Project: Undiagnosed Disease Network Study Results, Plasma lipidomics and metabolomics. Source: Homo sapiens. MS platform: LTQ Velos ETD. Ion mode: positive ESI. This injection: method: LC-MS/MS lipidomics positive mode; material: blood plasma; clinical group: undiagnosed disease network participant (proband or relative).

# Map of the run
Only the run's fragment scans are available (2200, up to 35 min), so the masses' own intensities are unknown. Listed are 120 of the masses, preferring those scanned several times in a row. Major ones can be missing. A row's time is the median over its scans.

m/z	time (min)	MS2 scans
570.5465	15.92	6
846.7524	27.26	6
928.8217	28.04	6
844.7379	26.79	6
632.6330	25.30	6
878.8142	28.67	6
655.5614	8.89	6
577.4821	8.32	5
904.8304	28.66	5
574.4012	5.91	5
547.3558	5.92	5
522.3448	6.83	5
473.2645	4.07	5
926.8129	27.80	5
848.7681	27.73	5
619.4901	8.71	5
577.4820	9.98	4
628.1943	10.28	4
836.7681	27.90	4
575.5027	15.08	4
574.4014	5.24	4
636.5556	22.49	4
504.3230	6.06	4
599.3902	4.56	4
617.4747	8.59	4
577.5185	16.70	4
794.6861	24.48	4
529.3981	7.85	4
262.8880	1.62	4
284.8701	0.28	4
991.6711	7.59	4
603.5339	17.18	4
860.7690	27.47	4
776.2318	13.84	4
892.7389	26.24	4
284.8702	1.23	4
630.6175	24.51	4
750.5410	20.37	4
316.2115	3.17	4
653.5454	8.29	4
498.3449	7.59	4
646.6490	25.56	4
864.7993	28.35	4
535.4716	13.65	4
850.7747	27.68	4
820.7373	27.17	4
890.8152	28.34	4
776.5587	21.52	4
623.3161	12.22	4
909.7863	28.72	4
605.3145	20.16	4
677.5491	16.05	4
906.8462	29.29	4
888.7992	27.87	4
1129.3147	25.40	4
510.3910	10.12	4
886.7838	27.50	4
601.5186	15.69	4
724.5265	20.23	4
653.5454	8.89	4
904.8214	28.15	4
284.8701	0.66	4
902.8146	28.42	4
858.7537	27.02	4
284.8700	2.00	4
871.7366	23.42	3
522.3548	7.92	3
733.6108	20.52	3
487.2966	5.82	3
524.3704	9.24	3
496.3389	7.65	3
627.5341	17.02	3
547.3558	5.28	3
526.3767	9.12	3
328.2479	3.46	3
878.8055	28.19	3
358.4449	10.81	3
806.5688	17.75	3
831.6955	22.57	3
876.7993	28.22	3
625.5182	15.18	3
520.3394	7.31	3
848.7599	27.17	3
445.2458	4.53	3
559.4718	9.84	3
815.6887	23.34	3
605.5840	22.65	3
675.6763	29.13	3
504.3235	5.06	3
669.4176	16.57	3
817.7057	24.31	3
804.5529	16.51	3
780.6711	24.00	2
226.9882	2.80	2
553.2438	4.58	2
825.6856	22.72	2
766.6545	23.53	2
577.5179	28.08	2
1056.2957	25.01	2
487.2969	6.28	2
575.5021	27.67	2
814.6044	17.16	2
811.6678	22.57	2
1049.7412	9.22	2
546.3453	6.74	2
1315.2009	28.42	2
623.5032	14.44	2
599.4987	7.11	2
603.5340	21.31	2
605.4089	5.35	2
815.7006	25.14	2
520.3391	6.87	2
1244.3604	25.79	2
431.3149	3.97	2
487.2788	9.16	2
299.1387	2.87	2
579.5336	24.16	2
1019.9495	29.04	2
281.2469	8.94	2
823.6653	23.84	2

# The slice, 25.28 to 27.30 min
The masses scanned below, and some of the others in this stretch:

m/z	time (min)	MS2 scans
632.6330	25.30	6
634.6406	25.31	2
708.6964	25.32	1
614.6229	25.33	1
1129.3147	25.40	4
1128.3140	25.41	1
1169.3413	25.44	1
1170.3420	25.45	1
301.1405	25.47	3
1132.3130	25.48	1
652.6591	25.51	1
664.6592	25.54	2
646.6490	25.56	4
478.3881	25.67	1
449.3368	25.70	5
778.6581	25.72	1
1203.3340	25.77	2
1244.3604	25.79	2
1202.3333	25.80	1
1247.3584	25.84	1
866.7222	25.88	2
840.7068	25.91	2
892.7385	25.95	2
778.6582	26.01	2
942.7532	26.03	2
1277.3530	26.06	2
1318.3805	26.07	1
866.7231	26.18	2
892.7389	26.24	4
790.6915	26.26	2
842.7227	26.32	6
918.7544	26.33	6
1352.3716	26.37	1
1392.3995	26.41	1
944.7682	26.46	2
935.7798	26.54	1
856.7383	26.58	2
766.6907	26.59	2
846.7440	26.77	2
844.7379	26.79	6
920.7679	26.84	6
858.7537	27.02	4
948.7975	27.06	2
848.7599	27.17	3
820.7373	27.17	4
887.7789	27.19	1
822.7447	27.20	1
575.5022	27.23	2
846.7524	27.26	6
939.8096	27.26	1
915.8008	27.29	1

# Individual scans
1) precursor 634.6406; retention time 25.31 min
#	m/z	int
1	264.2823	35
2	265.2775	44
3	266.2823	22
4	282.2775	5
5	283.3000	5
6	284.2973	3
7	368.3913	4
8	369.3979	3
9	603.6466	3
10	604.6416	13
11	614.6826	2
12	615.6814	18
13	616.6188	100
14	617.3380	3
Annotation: Best ion formula, uncertain: C42H82NO2+. What was isolated is the M+2 isotope of that ion.

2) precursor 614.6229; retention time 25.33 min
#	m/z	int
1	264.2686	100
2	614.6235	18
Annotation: Probably Cer 42:1;O2, C42H83NO3, as [M+H-2H2O]+.
Annotated peaks: 614.6235 C42H80NO+ (precursor); 264.2686 C18H34N+

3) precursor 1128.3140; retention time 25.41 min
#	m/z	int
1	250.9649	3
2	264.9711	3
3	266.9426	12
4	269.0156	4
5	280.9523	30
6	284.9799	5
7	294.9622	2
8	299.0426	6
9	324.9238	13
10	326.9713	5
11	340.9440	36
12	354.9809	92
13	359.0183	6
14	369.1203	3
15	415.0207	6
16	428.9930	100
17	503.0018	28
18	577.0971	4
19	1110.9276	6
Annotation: Reads as siloxane background ion. A better scan would help confirm this.

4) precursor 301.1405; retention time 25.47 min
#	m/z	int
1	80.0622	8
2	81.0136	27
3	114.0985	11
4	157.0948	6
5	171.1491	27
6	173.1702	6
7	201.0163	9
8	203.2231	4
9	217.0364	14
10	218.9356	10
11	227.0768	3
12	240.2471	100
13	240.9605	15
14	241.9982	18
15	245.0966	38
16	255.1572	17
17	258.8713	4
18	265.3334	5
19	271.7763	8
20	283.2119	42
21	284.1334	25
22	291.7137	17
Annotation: Best ion formula, uncertain: C16H22NaO4+. A better scan would help confirm this. Much of the strong signal is not assigned to this ion.

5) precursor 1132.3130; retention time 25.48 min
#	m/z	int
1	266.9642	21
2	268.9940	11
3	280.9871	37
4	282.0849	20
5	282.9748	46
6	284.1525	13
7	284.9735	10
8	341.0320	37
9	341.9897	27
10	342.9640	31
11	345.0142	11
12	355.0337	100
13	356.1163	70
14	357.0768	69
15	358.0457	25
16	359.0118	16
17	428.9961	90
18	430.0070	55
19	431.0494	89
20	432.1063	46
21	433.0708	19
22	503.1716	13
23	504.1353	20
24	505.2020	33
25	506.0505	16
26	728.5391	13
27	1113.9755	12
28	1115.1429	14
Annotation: Reads as siloxane background ion. A better scan would help confirm this.

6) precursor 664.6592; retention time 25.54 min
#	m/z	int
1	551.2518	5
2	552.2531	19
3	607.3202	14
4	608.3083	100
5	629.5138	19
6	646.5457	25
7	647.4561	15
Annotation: Ion formula C43H86NO3+; adduct and structure open. A better scan would help confirm this. Much of the strong signal is not assigned to this ion.

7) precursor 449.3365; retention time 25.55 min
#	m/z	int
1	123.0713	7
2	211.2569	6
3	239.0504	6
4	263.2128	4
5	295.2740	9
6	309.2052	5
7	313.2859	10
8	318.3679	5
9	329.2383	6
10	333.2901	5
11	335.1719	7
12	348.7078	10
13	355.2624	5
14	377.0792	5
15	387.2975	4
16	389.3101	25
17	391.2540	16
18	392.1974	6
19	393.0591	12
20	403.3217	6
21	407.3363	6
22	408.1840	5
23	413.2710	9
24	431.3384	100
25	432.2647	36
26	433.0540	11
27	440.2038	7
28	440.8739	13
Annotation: Best ion formula, uncertain: C26H45N2O4+. Much of the strong signal is not assigned to this ion.

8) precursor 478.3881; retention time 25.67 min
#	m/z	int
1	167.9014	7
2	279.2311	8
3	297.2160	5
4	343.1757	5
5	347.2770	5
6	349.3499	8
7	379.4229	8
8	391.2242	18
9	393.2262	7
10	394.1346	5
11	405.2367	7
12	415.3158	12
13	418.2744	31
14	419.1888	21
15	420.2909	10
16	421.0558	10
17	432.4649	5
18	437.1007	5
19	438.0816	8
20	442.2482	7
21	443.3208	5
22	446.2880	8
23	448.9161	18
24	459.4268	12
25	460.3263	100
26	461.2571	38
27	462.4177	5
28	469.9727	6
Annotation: Best ion formula, uncertain: C29H52NO4+. Much of the strong signal is not assigned to this ion.

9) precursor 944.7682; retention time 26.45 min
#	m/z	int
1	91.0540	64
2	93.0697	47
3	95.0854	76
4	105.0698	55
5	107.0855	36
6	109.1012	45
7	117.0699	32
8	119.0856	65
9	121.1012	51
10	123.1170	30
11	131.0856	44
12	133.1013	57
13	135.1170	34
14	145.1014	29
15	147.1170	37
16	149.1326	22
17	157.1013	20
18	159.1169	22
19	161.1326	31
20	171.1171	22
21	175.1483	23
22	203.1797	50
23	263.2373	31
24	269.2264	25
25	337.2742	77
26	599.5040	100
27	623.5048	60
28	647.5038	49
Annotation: Lipid: TG 58:10 (C61H98O6, [M+NH4]+).
Annotated peaks: 647.5038 C43H67O4+; 623.5048 C41H67O4+; 599.5040 C39H67O4+; 337.2742 C21H37O3+; 269.2264 C20H29+; 263.2373 C18H31O+; 203.1797 C15H23+; 175.1483 C13H19+; 171.1171 C13H15+; 161.1326 C12H17+; 159.1169 C12H15+; 157.1013 C12H13+; 149.1326 C11H17+; 147.1170 C11H15+; 145.1014 C11H13+; 135.1170 C10H15+; 133.1013 C10H13+; 131.0856 C10H11+; 123.1170 C9H15+; 121.1012 C9H13+; 119.0856 C9H11+; 117.0699 C9H9+; 109.1012 C8H13+; 107.0855 C8H11+; 105.0698 C8H9+; 95.0854 C7H11+; 93.0697 C7H9+; 91.0540 C7H7+

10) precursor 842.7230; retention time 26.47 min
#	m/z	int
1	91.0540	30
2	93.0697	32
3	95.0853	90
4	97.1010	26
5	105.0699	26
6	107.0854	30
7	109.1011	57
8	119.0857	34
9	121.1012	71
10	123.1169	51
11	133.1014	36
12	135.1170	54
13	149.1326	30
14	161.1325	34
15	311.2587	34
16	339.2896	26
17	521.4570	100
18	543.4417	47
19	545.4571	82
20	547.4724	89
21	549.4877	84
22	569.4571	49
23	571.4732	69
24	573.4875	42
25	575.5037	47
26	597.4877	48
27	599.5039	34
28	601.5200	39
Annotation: [M+NH4]+ of TG 50:5, C53H92O6 (rule-based lipid annotation). Sum composition; the individual chains are not resolved.
Annotated peaks: 601.5200 C39H69O4+; 599.5039 C39H67O4+; 597.4877 C39H65O4+; 575.5037 C37H67O4+; 573.4875 C37H65O4+; 571.4732 C37H63O4+; 569.4571 C37H61O4+; 549.4877 C35H65O4+; 547.4724 C35H63O4+; 545.4571 C35H61O4+; 543.4417 C35H59O4+; 521.4570 C33H61O4+; 339.2896 C21H39O3+; 311.2587 C19H35O3+; 161.1325 C12H17+; 149.1326 C11H17+; 135.1170 C10H15+; 133.1014 C10H13+; 123.1169 C9H15+; 121.1012 C9H13+; 119.0857 C9H11+; 109.1011 C8H13+; 107.0854 C8H11+; 105.0699 C8H9+; 97.1010 C7H13+; 95.0853 C7H11+; 93.0697 C7H9+; 91.0540 C7H7+

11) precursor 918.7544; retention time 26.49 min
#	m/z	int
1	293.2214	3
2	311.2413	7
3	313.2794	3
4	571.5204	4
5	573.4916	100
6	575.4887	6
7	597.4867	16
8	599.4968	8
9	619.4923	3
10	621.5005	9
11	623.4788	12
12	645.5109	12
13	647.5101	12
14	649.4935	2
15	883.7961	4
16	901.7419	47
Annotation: Ion formula C59H100NO6+; adduct and structure open. Likely class: Glycerolipids.
Annotated peaks: 647.5101 C39H69NO6+•; 645.5109 C40H69O6+; 597.4867 C39H65O4+; 573.4916 C40H63NO+•

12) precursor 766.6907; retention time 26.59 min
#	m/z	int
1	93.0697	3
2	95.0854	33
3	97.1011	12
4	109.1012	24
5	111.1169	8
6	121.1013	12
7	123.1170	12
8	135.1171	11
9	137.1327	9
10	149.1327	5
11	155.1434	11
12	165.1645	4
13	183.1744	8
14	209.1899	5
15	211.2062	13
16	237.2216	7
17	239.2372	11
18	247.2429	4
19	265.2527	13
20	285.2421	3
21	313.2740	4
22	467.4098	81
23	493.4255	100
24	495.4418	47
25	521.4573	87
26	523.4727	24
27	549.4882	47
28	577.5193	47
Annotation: triacylglycerol; TG 44:1; C47H88O6; [M+NH4]+. Only the total of carbons and double bonds is known.
Annotated peaks: 577.5193 C37H69O4+; 549.4882 C35H65O4+; 523.4727 C33H63O4+; 521.4573 C33H61O4+; 495.4418 C31H59O4+; 493.4255 C31H57O4+; 467.4098 C29H55O4+; 313.2740 C19H37O3+; 265.2527 C18H33O+; 247.2429 C18H31+; 239.2372 C16H31O+; 237.2216 C16H29O+; 211.2062 C14H27O+; 209.1899 C14H25O+; 183.1744 C12H23O+; 155.1434 C10H19O+; 149.1327 C11H17+; 137.1327 C10H17+; 135.1171 C10H15+; 123.1170 C9H15+; 121.1013 C9H13+; 111.1169 C8H15+; 109.1012 C8H13+; 97.1011 C7H13+; 95.0854 C7H11+

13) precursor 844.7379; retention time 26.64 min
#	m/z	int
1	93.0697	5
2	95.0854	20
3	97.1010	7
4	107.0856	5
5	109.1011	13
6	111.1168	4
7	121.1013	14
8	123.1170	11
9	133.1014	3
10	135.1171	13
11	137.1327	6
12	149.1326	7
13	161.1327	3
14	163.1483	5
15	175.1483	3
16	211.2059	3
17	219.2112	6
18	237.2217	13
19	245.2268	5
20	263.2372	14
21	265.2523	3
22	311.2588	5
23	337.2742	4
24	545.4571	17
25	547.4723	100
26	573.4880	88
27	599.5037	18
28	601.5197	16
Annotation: triacylglycerol; TG 50:4; C53H94O6; [M+NH4]+.
Annotated peaks: 601.5197 C39H69O4+; 599.5037 C39H67O4+; 573.4880 C37H65O4+; 547.4723 C35H63O4+; 545.4571 C35H61O4+; 311.2588 C19H35O3+; 263.2372 C18H31O+; 245.2268 C18H29+; 237.2217 C16H29O+; 219.2112 C16H27+; 163.1483 C12H19+; 149.1326 C11H17+; 137.1327 C10H17+; 135.1171 C10H15+; 123.1170 C9H15+; 121.1013 C9H13+; 109.1011 C8H13+; 107.0856 C8H11+; 97.1010 C7H13+; 95.0854 C7H11+; 93.0697 C7H9+

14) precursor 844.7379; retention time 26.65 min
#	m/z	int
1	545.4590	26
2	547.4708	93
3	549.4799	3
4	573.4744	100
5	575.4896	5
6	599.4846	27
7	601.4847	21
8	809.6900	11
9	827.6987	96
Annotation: Ion formula C53H98NO6+; adduct and structure open. Likely class: Glycerolipids.
Annotated peaks: 601.4847 C38H65O5+; 573.4744 C36H63NO4+•; 547.4708 C35H63O4+; 545.4590 C35H61O4+

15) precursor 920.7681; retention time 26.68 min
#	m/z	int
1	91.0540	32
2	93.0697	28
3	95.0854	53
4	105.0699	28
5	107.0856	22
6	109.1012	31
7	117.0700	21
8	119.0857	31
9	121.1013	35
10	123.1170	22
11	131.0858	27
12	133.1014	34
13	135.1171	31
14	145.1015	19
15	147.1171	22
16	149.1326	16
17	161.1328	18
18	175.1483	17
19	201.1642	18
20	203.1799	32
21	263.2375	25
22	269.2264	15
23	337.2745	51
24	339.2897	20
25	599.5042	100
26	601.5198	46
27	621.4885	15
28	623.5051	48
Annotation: [M+NH4]+ of TG 56:8, C59H98O6 (rule-based lipid annotation). Sum composition; the individual chains are not resolved.
Annotated peaks: 623.5051 C41H67O4+; 621.4885 C41H65O4+; 601.5198 C39H69O4+; 599.5042 C39H67O4+; 339.2897 C21H39O3+; 337.2745 C21H37O3+; 269.2264 C20H29+; 263.2375 C18H31O+; 203.1799 C15H23+; 201.1642 C15H21+; 175.1483 C13H19+; 161.1328 C12H17+; 149.1326 C11H17+; 147.1171 C11H15+; 145.1015 C11H13+; 135.1171 C10H15+; 133.1014 C10H13+; 131.0858 C10H11+; 123.1170 C9H15+; 121.1013 C9H13+; 119.0857 C9H11+; 117.0700 C9H9+; 109.1012 C8H13+; 107.0856 C8H11+; 105.0699 C8H9+; 95.0854 C7H11+; 93.0697 C7H9+; 91.0540 C7H7+

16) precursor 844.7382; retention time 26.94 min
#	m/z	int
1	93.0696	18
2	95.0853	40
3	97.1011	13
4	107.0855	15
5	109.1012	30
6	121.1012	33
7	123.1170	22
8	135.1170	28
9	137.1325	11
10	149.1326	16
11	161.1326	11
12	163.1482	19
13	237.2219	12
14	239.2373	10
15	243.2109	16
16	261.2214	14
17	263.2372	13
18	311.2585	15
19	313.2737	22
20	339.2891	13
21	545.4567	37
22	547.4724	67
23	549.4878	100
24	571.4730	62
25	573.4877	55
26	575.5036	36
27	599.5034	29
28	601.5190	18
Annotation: triacylglycerol; TG 50:4; C53H94O6; [M+NH4]+. Sum composition; the individual chains are not resolved.
Annotated peaks: 601.5190 C39H69O4+; 599.5034 C39H67O4+; 575.5036 C37H67O4+; 573.4877 C37H65O4+; 571.4730 C37H63O4+; 549.4878 C35H65O4+; 547.4724 C35H63O4+; 545.4567 C35H61O4+; 339.2891 C21H39O3+; 313.2737 C19H37O3+; 311.2585 C19H35O3+; 263.2372 C18H31O+; 261.2214 C18H29O+; 243.2109 C18H27+; 239.2373 C16H31O+; 237.2219 C16H29O+; 163.1482 C12H19+; 161.1326 C12H17+; 149.1326 C11H17+; 137.1325 C10H17+; 135.1170 C10H15+; 123.1170 C9H15+; 121.1012 C9H13+; 109.1012 C8H13+; 107.0855 C8H11+; 97.1011 C7H13+; 95.0853 C7H11+; 93.0696 C7H9+

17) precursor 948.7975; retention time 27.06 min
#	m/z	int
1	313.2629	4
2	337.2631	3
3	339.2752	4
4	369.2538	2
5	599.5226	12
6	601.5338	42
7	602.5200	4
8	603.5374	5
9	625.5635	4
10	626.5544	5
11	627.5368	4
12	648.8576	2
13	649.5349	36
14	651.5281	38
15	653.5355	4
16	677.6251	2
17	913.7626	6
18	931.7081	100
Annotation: Best ion formula, uncertain: C61H106NO6+.

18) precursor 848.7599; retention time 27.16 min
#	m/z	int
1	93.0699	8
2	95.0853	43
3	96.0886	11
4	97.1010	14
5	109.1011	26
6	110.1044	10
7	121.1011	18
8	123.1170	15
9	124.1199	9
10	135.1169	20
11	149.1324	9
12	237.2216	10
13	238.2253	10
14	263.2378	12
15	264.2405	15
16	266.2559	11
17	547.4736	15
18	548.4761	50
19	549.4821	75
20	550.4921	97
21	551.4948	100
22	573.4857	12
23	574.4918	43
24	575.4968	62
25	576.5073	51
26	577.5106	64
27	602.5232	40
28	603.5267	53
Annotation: Ion formula C53H100NO6+; adduct and structure open. What was isolated is the M+2 isotope of that ion.

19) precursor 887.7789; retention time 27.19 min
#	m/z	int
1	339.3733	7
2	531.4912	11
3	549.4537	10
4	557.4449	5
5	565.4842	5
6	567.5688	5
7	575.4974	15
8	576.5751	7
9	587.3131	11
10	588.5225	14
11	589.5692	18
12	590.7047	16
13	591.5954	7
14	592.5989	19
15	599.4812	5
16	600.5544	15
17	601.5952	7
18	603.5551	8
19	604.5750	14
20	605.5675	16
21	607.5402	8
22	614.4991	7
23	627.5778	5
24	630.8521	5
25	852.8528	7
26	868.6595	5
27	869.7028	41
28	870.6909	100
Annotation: Best ion formula, uncertain: C55H103N2O6+. This ion alone may not settle the call.

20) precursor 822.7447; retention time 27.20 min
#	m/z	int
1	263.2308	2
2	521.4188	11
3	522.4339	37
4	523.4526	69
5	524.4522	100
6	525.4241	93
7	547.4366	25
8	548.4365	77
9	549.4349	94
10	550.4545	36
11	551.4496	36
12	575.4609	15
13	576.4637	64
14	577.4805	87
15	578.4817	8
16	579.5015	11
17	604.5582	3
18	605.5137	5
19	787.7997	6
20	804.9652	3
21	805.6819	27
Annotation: Best ion formula, uncertain: C51H98NO6+. What was isolated is the M+2 isotope of that ion.

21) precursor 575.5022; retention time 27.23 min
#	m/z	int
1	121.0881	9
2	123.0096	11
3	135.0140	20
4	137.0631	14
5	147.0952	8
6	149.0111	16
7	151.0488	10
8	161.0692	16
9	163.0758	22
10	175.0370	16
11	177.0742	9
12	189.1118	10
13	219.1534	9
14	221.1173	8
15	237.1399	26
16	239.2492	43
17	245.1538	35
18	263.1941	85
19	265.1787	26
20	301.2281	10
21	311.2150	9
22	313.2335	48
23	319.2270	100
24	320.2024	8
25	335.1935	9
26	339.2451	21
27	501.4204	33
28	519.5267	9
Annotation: Best ion formula, uncertain: C37H67O4+. A better scan would help confirm this. Much of the strong signal is not assigned to this ion.

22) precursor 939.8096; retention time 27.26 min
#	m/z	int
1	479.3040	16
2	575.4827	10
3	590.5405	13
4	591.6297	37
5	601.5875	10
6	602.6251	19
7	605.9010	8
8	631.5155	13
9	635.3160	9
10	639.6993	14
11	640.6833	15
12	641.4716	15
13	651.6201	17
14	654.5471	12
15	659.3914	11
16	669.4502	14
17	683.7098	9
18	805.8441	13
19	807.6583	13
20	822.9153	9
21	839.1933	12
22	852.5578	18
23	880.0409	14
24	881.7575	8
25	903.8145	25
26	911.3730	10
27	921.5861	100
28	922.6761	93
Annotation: Best ion formula, uncertain: C59H107N2O6+. This ion alone may not settle the call.

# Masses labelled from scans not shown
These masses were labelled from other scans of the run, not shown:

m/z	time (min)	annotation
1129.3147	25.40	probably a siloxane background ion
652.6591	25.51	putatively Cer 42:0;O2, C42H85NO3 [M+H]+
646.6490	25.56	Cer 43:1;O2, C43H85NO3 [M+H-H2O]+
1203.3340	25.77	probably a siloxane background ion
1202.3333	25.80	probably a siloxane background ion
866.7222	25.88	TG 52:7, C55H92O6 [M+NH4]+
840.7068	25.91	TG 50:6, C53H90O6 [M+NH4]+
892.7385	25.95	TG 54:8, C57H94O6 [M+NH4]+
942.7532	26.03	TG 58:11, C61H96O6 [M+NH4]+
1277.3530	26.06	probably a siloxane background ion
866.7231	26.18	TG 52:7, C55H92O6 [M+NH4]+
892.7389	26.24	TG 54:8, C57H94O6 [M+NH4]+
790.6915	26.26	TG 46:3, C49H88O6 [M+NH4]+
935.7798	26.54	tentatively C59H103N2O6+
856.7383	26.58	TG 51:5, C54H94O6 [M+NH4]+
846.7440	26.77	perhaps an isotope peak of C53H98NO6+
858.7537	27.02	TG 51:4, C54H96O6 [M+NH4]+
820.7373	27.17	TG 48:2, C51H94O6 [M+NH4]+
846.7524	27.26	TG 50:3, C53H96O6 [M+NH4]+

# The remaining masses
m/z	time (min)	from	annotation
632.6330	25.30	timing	probably [M+H-H2O]+ of the molecule that gives 614.6229 (likely Cer 42:1;O2)
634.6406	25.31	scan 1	perhaps an isotope peak of C42H82NO2+
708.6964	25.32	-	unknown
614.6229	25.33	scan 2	likely Cer 42:1;O2, C42H83NO3 [M+H-2H2O]+
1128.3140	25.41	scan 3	probably a siloxane background ion
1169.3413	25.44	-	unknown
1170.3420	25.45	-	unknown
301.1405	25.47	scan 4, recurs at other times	tentatively C16H22NaO4+ (the spectrum may be mixed) (perhaps background, or a peak's tail)
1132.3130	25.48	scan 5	probably a siloxane background ion
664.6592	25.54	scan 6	probably C43H86NO3+ (the spectrum may be mixed)
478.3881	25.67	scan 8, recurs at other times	tentatively C29H52NO4+ (the spectrum may be mixed) (perhaps background, or a peak's tail)
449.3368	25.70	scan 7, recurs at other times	tentatively C26H45N2O4+ (the spectrum may be mixed) (perhaps background, or a peak's tail)
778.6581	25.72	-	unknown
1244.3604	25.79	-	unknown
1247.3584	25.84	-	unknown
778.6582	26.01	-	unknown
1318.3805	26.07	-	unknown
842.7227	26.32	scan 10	TG 50:5, C53H92O6 [M+NH4]+
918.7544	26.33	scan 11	C59H100NO6+
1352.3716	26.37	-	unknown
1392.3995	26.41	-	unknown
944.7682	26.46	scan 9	TG 58:10, C61H98O6 [M+NH4]+
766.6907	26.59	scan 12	TG 44:1, C47H88O6 [M+NH4]+
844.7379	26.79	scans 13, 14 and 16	TG 50:4, C53H94O6 [M+NH4]+
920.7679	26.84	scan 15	TG 56:8, C59H98O6 [M+NH4]+
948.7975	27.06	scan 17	tentatively C61H106NO6+
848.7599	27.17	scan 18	perhaps an isotope peak of C53H100NO6+
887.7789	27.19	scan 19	tentatively C55H103N2O6+
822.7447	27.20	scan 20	perhaps an isotope peak of C51H98NO6+
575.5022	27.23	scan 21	tentatively C37H67O4+ (the spectrum may be mixed)
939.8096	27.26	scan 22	tentatively C59H107N2O6+
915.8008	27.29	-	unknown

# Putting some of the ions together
- At 25.33 min, 2 masses probably come from one molecule, likely Cer 42:1;O2 (C42H83NO3): 614.6229 [M+H-2H2O]+ and 632.6330 [M+H-H2O]+.